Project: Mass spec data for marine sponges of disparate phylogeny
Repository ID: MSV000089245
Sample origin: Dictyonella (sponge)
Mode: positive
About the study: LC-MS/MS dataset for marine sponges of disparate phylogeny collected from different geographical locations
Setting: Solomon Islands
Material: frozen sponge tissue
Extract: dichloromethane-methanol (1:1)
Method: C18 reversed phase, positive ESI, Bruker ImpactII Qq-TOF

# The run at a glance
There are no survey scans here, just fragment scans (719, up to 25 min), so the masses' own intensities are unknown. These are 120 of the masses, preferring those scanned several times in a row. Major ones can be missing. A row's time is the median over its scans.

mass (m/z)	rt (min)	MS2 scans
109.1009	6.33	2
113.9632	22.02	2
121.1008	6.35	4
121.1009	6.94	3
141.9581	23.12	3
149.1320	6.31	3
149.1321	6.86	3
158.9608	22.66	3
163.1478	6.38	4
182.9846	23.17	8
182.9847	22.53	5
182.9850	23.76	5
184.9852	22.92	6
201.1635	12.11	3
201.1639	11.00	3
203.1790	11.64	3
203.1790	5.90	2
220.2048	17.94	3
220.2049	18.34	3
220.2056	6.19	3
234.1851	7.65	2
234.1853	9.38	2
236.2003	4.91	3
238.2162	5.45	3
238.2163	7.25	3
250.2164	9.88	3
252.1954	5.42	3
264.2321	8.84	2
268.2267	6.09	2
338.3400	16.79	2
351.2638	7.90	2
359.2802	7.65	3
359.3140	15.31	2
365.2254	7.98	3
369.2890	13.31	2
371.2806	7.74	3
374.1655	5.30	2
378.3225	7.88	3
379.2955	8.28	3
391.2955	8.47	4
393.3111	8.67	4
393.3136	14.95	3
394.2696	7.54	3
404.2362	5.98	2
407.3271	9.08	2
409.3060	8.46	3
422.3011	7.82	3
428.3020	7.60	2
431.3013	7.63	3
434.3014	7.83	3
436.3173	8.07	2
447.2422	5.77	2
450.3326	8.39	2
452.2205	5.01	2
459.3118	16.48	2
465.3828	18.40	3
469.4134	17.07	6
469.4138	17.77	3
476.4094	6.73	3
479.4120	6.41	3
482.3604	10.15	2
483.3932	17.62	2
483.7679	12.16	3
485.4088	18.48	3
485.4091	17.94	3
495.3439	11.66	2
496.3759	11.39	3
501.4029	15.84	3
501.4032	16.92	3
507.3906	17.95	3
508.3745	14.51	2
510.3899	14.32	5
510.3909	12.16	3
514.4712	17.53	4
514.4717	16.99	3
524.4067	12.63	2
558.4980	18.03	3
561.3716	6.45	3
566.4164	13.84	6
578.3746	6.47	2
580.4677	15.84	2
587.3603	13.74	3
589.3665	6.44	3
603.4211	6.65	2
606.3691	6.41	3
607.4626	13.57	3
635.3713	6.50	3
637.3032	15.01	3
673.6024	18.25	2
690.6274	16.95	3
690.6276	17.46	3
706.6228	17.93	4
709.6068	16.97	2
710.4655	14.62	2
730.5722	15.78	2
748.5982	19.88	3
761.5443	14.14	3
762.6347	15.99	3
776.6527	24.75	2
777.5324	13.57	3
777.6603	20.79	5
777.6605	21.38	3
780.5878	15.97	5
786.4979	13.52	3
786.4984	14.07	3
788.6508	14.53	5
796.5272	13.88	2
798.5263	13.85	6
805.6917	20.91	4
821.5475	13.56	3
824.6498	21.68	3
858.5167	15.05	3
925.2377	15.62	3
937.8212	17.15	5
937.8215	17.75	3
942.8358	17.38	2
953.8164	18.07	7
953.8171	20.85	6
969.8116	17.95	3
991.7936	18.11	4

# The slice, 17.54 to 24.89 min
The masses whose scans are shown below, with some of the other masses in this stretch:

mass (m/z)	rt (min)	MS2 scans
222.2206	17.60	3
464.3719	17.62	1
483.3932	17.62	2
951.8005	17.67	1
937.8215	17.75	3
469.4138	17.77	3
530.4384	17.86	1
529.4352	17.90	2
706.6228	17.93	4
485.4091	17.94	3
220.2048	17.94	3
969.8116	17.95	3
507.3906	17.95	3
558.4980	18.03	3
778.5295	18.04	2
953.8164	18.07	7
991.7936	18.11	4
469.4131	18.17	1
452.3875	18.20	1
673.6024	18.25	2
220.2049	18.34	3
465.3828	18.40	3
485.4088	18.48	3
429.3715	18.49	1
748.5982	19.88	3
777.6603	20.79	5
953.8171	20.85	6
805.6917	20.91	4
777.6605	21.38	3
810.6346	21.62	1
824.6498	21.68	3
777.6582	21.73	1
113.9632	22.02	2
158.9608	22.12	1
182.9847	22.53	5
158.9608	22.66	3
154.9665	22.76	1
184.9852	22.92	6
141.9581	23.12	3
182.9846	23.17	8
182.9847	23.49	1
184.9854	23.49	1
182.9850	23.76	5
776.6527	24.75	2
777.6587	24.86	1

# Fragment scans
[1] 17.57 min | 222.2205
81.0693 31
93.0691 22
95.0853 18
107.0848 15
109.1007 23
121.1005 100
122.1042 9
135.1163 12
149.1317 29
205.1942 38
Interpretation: Ion formula C15H28N+; adduct and structure open. (p = 1.00).
Peak formulas, by exact mass:
205.1942 C15H25+ loss of NH3
135.1163 C10H15+ loss of C5H13N
109.1007 C8H13+
107.0848 C8H11+
95.0853 C7H11+
93.0691 C7H9+
81.0693 C6H9+

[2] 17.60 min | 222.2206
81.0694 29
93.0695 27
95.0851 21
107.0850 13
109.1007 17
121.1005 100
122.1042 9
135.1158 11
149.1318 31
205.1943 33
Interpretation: Ion formula C15H28N+; adduct and structure open. (p = 1.00).
Peak formulas, by exact mass:
205.1943 C15H25+ loss of NH3
135.1158 C10H15+ loss of C5H13N
109.1007 C8H13+
107.0850 C8H11+
95.0851 C7H11+
93.0695 C7H9+
81.0694 C6H9+

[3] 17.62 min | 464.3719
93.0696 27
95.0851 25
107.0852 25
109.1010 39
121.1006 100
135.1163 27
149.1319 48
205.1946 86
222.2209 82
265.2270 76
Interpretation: Tentative composition C28H50NO4+. (p = 0.65).
Peak formulas, by exact mass:
222.2209 C15H28N+
205.1946 C15H25+
135.1163 C10H15+
109.1010 C8H13+
107.0852 C8H11+
95.0851 C7H11+
93.0696 C7H9+

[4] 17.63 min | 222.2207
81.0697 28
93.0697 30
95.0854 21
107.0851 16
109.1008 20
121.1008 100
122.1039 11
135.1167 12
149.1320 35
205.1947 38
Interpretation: Ion formula C15H28N+; adduct and structure open. (p = 1.00).
Peak formulas, by exact mass:
205.1947 C15H25+ loss of NH3
135.1167 C10H15+ loss of C5H13N
109.1008 C8H13+
107.0851 C8H11+
95.0854 C7H11+
93.0697 C7H9+
81.0697 C6H9+

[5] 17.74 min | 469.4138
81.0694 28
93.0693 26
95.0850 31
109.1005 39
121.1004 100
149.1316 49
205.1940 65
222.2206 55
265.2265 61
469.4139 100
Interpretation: Ion C31H53N2O+, likely [M+H]+ of C31H52N2O; structure open. (p = 0.98). Likely class: Prenol lipids.
Chance of each structure for C31H52N2O [M+H]+:
CC(C)=CCCC(C)(NC(=O)NC(C)(CCC=C(C)C)C1CC=C(C)CC1)C1CC=C(C)CC1, p=12%
C=C1CCCC2(C)CCC(C(C)C)C(NC(=O)NC3C(C(C)C)CCC4(C)CCCC(=C)C34)C12, p=4%
CC1=CCC(C(C)(C)NC(=O)NC(C)(C)C2CC=C(C)CCC=C(C)CC2)CCC(C)=CCC1, p=4%
none of these, p=80%
Peak formulas, by exact mass:
469.4139 C31H53N2O+ precursor
265.2265 C16H29N2O+
222.2206 C15H28N+
205.1940 C15H25+
109.1005 C8H13+
95.0850 C7H11+
93.0693 C7H9+
81.0694 C6H9+

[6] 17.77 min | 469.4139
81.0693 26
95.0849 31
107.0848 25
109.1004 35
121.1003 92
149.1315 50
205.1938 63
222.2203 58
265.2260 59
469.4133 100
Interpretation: Ion C31H53N2O+, likely [M+H]+ of C31H52N2O; structure open. (p = 0.98). Likely class: Prenol lipids.
Chance of each structure for C31H52N2O [M+H]+:
CC(C)=CCCC(C)(NC(=O)NC(C)(CCC=C(C)C)C1CC=C(C)CC1)C1CC=C(C)CC1, p=12%
C=C1CCCC2(C)CCC(C(C)C)C(NC(=O)NC3C(C(C)C)CCC4(C)CCCC(=C)C34)C12, p=4%
CC1=CCC(C(C)(C)NC(=O)NC(C)(C)C2CC=C(C)CCC=C(C)CC2)CCC(C)=CCC1, p=4%
none of these, p=80%
Peak formulas, by exact mass:
469.4133 C31H53N2O+ precursor
265.2260 C16H29N2O+
222.2203 C15H28N+
205.1938 C15H25+
109.1004 C8H13+
107.0848 C8H11+
95.0849 C7H11+
81.0693 C6H9+

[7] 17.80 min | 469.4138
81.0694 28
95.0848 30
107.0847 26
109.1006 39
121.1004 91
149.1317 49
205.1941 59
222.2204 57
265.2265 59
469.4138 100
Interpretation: Ion C31H53N2O+, likely [M+H]+ of C31H52N2O; structure open. (p = 0.98). Likely class: Prenol lipids.
Chance of each structure for C31H52N2O [M+H]+:
CC(C)=CCCC(C)(NC(=O)NC(C)(CCC=C(C)C)C1CC=C(C)CC1)C1CC=C(C)CC1, p=12%
C=C1CCCC2(C)CCC(C(C)C)C(NC(=O)NC3C(C(C)C)CCC4(C)CCCC(=C)C34)C12, p=4%
CC1=CCC(C(C)(C)NC(=O)NC(C)(C)C2CC=C(C)CCC=C(C)CC2)CCC(C)=CCC1, p=4%
none of these, p=80%
Peak formulas, by exact mass:
469.4138 C31H53N2O+ precursor
265.2265 C16H29N2O+
222.2204 C15H28N+
205.1941 C15H25+
109.1006 C8H13+
107.0847 C8H11+
95.0848 C7H11+
81.0694 C6H9+

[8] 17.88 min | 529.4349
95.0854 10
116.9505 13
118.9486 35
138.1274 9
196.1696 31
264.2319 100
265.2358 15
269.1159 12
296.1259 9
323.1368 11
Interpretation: Small ions: 138.1274 C9H16N+, 95.0854 C7H11+.

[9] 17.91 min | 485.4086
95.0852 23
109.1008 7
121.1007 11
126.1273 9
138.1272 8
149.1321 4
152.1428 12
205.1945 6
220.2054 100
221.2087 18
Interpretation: Ion formula C31H53N2O2+; adduct and structure open. (p = 0.98). Likely class: Prenol lipids.
Peak formulas, by exact mass:
220.2054 C15H26N+
205.1945 C15H25+
152.1428 C10H18N+
138.1272 C9H16N+
126.1273 C8H16N+
109.1008 C8H13+
95.0852 C7H11+

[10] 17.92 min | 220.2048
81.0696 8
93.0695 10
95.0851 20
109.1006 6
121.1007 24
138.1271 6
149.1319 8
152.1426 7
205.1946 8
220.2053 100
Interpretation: Ion formula C15H26N+; adduct and structure open. (p = 0.99).
Peak formulas, by exact mass:
220.2053 C15H26N+ precursor
152.1426 C10H18N+ loss of C5H8
138.1271 C9H16N+ loss of C6H10
109.1006 C8H13+
95.0851 C7H11+
93.0695 C7H9+
81.0696 C6H9+

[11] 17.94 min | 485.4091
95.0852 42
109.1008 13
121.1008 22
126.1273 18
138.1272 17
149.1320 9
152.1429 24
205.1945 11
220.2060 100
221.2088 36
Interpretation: Ion C31H53N2O2+, likely [M+H]+ of C31H52N2O2; structure open. (p = 0.94). Likely class: Prenol lipids.
Peak formulas, by exact mass:
220.2060 C15H26N+
205.1945 C15H25+
152.1429 C10H18N+
138.1272 C9H16N+
126.1273 C8H16N+
109.1008 C8H13+
95.0852 C7H11+

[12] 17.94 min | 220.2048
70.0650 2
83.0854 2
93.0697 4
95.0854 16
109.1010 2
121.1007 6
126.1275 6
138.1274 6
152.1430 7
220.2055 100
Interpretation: Ion formula C15H26N+; adduct and structure open. (p = 0.99).
Peak formulas, by exact mass:
220.2055 C15H26N+ precursor
152.1430 C10H18N+ loss of C5H8
138.1274 C9H16N+ loss of C6H10
126.1275 C8H16N+ loss of C7H10
109.1010 C8H13+
95.0854 C7H11+
93.0697 C7H9+
83.0854 C6H11+
70.0650 C4H8N+

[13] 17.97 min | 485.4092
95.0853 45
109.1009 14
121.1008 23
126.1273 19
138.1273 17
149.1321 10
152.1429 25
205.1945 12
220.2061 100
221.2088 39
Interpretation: Ion C31H53N2O2+, likely [M+H]+ of C31H52N2O2; structure open. (p = 0.94). Likely class: Prenol lipids.
Peak formulas, by exact mass:
220.2061 C15H26N+
205.1945 C15H25+
152.1429 C10H18N+
138.1273 C9H16N+
126.1273 C8H16N+
109.1009 C8H13+
95.0853 C7H11+

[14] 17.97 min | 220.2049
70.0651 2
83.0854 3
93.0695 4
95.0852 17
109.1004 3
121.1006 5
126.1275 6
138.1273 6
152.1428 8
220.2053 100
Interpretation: Ion formula C15H26N+; adduct and structure open. (p = 0.99).
Peak formulas, by exact mass:
220.2053 C15H26N+ precursor
152.1428 C10H18N+ loss of C5H8
138.1273 C9H16N+ loss of C6H10
126.1275 C8H16N+ loss of C7H10
109.1004 C8H13+
95.0852 C7H11+
93.0695 C7H9+
83.0854 C6H11+
70.0651 C4H8N+

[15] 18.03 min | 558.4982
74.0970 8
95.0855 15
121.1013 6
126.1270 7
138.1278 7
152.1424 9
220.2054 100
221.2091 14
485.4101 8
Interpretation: Small ions: 138.1278 C9H16N+, 126.1270 C8H16N+, 95.0855 C7H11+, 74.0970 C4H12N+. Candidate ion formulas, none certain: C35H64N3O2+, score 0.16; C40H64N+, score 0.14.

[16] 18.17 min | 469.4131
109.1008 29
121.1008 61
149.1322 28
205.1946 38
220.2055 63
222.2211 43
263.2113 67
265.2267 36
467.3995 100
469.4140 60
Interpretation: Ion C31H53N2O+, likely [M+H]+ of C31H52N2O; structure open. (p = 0.93). Likely class: Prenol lipids.
Chance of each structure for C31H52N2O [M+H]+:
CC(C)=CCCC(C)(NC(=O)NC(C)(CCC=C(C)C)C1CC=C(C)CC1)C1CC=C(C)CC1, p=12%
C=C1CCCC2(C)CCC(C(C)C)C(NC(=O)NC3C(C(C)C)CCC4(C)CCCC(=C)C34)C12, p=4%
CC1=CCC(C(C)(C)NC(=O)NC(C)(C)C2CC=C(C)CCC=C(C)CC2)CCC(C)=CCC1, p=4%
none of these, p=80%
Peak formulas, by exact mass:
469.4140 C31H53N2O+ precursor
265.2267 C16H29N2O+
263.2113 C16H27N2O+
222.2211 C15H28N+
220.2055 C15H26N+
205.1946 C15H25+
109.1008 C8H13+

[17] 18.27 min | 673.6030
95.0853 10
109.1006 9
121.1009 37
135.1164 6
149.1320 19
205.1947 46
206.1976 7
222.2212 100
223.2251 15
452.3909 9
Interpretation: Small ions: 135.1164 C10H15+, 95.0853 C7H11+. Candidate ion formulas, none certain: C46H77N2O+, score 0.11.

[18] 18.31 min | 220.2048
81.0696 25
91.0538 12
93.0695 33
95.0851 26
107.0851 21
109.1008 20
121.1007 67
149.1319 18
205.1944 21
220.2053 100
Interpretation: Ion formula C15H26N+; adduct and structure open. (p = 0.99).
Peak formulas, by exact mass:
220.2053 C15H26N+ precursor
109.1008 C8H13+
107.0851 C8H11+
95.0851 C7H11+
93.0695 C7H9+
91.0538 C7H7+
81.0696 C6H9+

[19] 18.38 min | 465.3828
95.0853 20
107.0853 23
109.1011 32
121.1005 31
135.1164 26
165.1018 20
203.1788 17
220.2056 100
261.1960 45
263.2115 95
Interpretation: Small ions: 135.1164 C10H15+, 109.1011 C8H13+, 107.0853 C8H11+, 95.0853 C7H11+. Candidate ion formulas, none certain: C31H49N2O+, score 0.46.

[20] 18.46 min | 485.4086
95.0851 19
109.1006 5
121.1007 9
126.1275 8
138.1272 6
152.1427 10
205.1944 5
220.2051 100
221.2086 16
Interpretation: Ion formula C31H53N2O2+; adduct and structure open. (p = 0.98). Likely class: Prenol lipids.
Peak formulas, by exact mass:
220.2051 C15H26N+
205.1944 C15H25+
152.1427 C10H18N+
138.1272 C9H16N+
126.1275 C8H16N+
109.1006 C8H13+
95.0851 C7H11+

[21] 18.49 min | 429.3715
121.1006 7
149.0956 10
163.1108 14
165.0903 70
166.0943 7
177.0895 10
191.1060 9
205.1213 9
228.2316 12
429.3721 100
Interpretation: Ion formula C29H49O2+; adduct and structure open. (p = 0.98). Likely class: Prenol lipids.
Chance of each structure for C29H48O2 [M+H]+:
Cc1c(C)c2c(c(C)c1O)CCC(C)(C=CCC(C)CCCC(C)CCCC(C)C)O2, p=26%
none of these, p=74%
Peak formulas, by exact mass:
429.3721 C29H49O2+ precursor
205.1213 C13H17O2+
191.1060 C12H15O2+
177.0895 C11H13O2+
165.0903 C10H13O2+
163.1108 C11H15O+
149.0956 C10H13O+

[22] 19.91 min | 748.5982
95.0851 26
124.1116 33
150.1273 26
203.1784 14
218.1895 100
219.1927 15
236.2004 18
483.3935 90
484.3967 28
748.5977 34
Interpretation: Small ions: 150.1273 C10H16N+, 124.1116 C8H14N+.

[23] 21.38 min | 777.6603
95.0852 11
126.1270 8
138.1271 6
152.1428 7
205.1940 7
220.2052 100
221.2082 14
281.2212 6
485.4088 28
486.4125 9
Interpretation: Small ions: 126.1270 C8H16N+, 95.0852 C7H11+.

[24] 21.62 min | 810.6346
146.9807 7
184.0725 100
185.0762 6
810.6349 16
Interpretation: Ion formula C47H89NO7P+; adduct and structure open. (p = 0.98). Likely class: Glycerophospholipids.
Peak formulas, by exact mass:
810.6349 C47H89NO7P+ precursor
184.0725 C5H15NO4P+

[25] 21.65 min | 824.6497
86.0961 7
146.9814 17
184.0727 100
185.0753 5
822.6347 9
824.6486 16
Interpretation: Lipid PC O-40:4 (C48H90NO7P, [M+H]+); chains and positions are not fixed. (p = 0.92).
Peak formulas, by exact mass:
824.6486 C48H91NO7P+ precursor
184.0727 C5H15NO4P+
86.0961 C5H12N+

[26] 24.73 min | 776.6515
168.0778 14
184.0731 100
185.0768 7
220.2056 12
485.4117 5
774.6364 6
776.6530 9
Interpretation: [M+H]+ of PC O-36:0, C44H90NO7P (rule-based lipid annotation). Sum composition; the individual chains are not resolved.
Peak formulas, by exact mass:
776.6530 C44H91NO7P+ precursor
485.4117 C29H58O3P+
220.2056 C15H26N+
184.0731 C5H15NO4P+
168.0778 C5H15NO3P+

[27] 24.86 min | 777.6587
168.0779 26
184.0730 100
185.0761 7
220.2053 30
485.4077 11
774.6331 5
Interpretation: Tentatively the lipid PC O-36:0 (C44H90NO7P, [M+H]+). The selected precursor is its M+1 isotope peak. (p = 0.62)

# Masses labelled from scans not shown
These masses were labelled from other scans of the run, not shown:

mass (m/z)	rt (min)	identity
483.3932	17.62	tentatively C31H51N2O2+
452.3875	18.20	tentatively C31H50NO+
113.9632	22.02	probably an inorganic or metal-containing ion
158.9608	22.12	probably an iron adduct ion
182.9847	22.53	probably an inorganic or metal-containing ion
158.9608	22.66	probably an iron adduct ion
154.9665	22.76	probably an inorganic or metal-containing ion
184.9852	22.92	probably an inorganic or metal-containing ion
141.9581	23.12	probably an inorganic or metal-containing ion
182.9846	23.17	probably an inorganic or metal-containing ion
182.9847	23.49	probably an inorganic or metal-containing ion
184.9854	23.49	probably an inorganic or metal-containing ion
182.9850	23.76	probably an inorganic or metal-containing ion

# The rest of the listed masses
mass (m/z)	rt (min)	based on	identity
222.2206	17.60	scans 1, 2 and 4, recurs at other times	C15H28N+ (perhaps background, or a peak's tail)
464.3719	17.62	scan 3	tentatively C28H50NO4+
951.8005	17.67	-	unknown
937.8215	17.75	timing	probably [2M+H]+ of the molecule that gives 469.4138 (C31H52N2O)
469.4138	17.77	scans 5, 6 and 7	probably C31H52N2O [M+H]+
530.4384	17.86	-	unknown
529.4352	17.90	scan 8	unknown
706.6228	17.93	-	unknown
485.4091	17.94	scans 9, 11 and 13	probably C31H52N2O2 [M+H]+
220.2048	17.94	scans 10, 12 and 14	C15H26N+
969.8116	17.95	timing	probably [2M+H]+ of the molecule that gives 485.4091 (C31H52N2O2)
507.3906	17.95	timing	probably [M+Na]+ of the molecule that gives 485.4091 (C31H52N2O2)
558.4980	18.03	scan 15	unknown
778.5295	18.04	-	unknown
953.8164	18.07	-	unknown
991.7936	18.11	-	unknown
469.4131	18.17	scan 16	probably C31H52N2O [M+H]+
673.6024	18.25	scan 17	unknown
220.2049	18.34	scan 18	C15H26N+
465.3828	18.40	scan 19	unknown
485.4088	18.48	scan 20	C31H53N2O2+
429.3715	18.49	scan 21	C29H49O2+
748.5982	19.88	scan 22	unknown
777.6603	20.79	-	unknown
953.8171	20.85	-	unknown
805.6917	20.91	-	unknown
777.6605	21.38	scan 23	unknown
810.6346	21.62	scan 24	C47H89NO7P+
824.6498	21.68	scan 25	PC O-40:4, C48H90NO7P [M+H]+
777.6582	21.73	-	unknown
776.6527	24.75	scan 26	PC O-36:0, C44H90NO7P [M+H]+
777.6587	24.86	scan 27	perhaps an isotope peak of C44H91NO7P+

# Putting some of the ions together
- At 17.77 min, 2 masses probably come from one molecule, C31H52N2O: 469.4138 [M+H]+ and 937.8215 [2M+H]+.
- At 17.94 min, 3 masses probably come from one molecule, C31H52N2O2: 485.4091 [M+H]+, 507.3906 [M+Na]+ and 969.8116 [2M+H]+.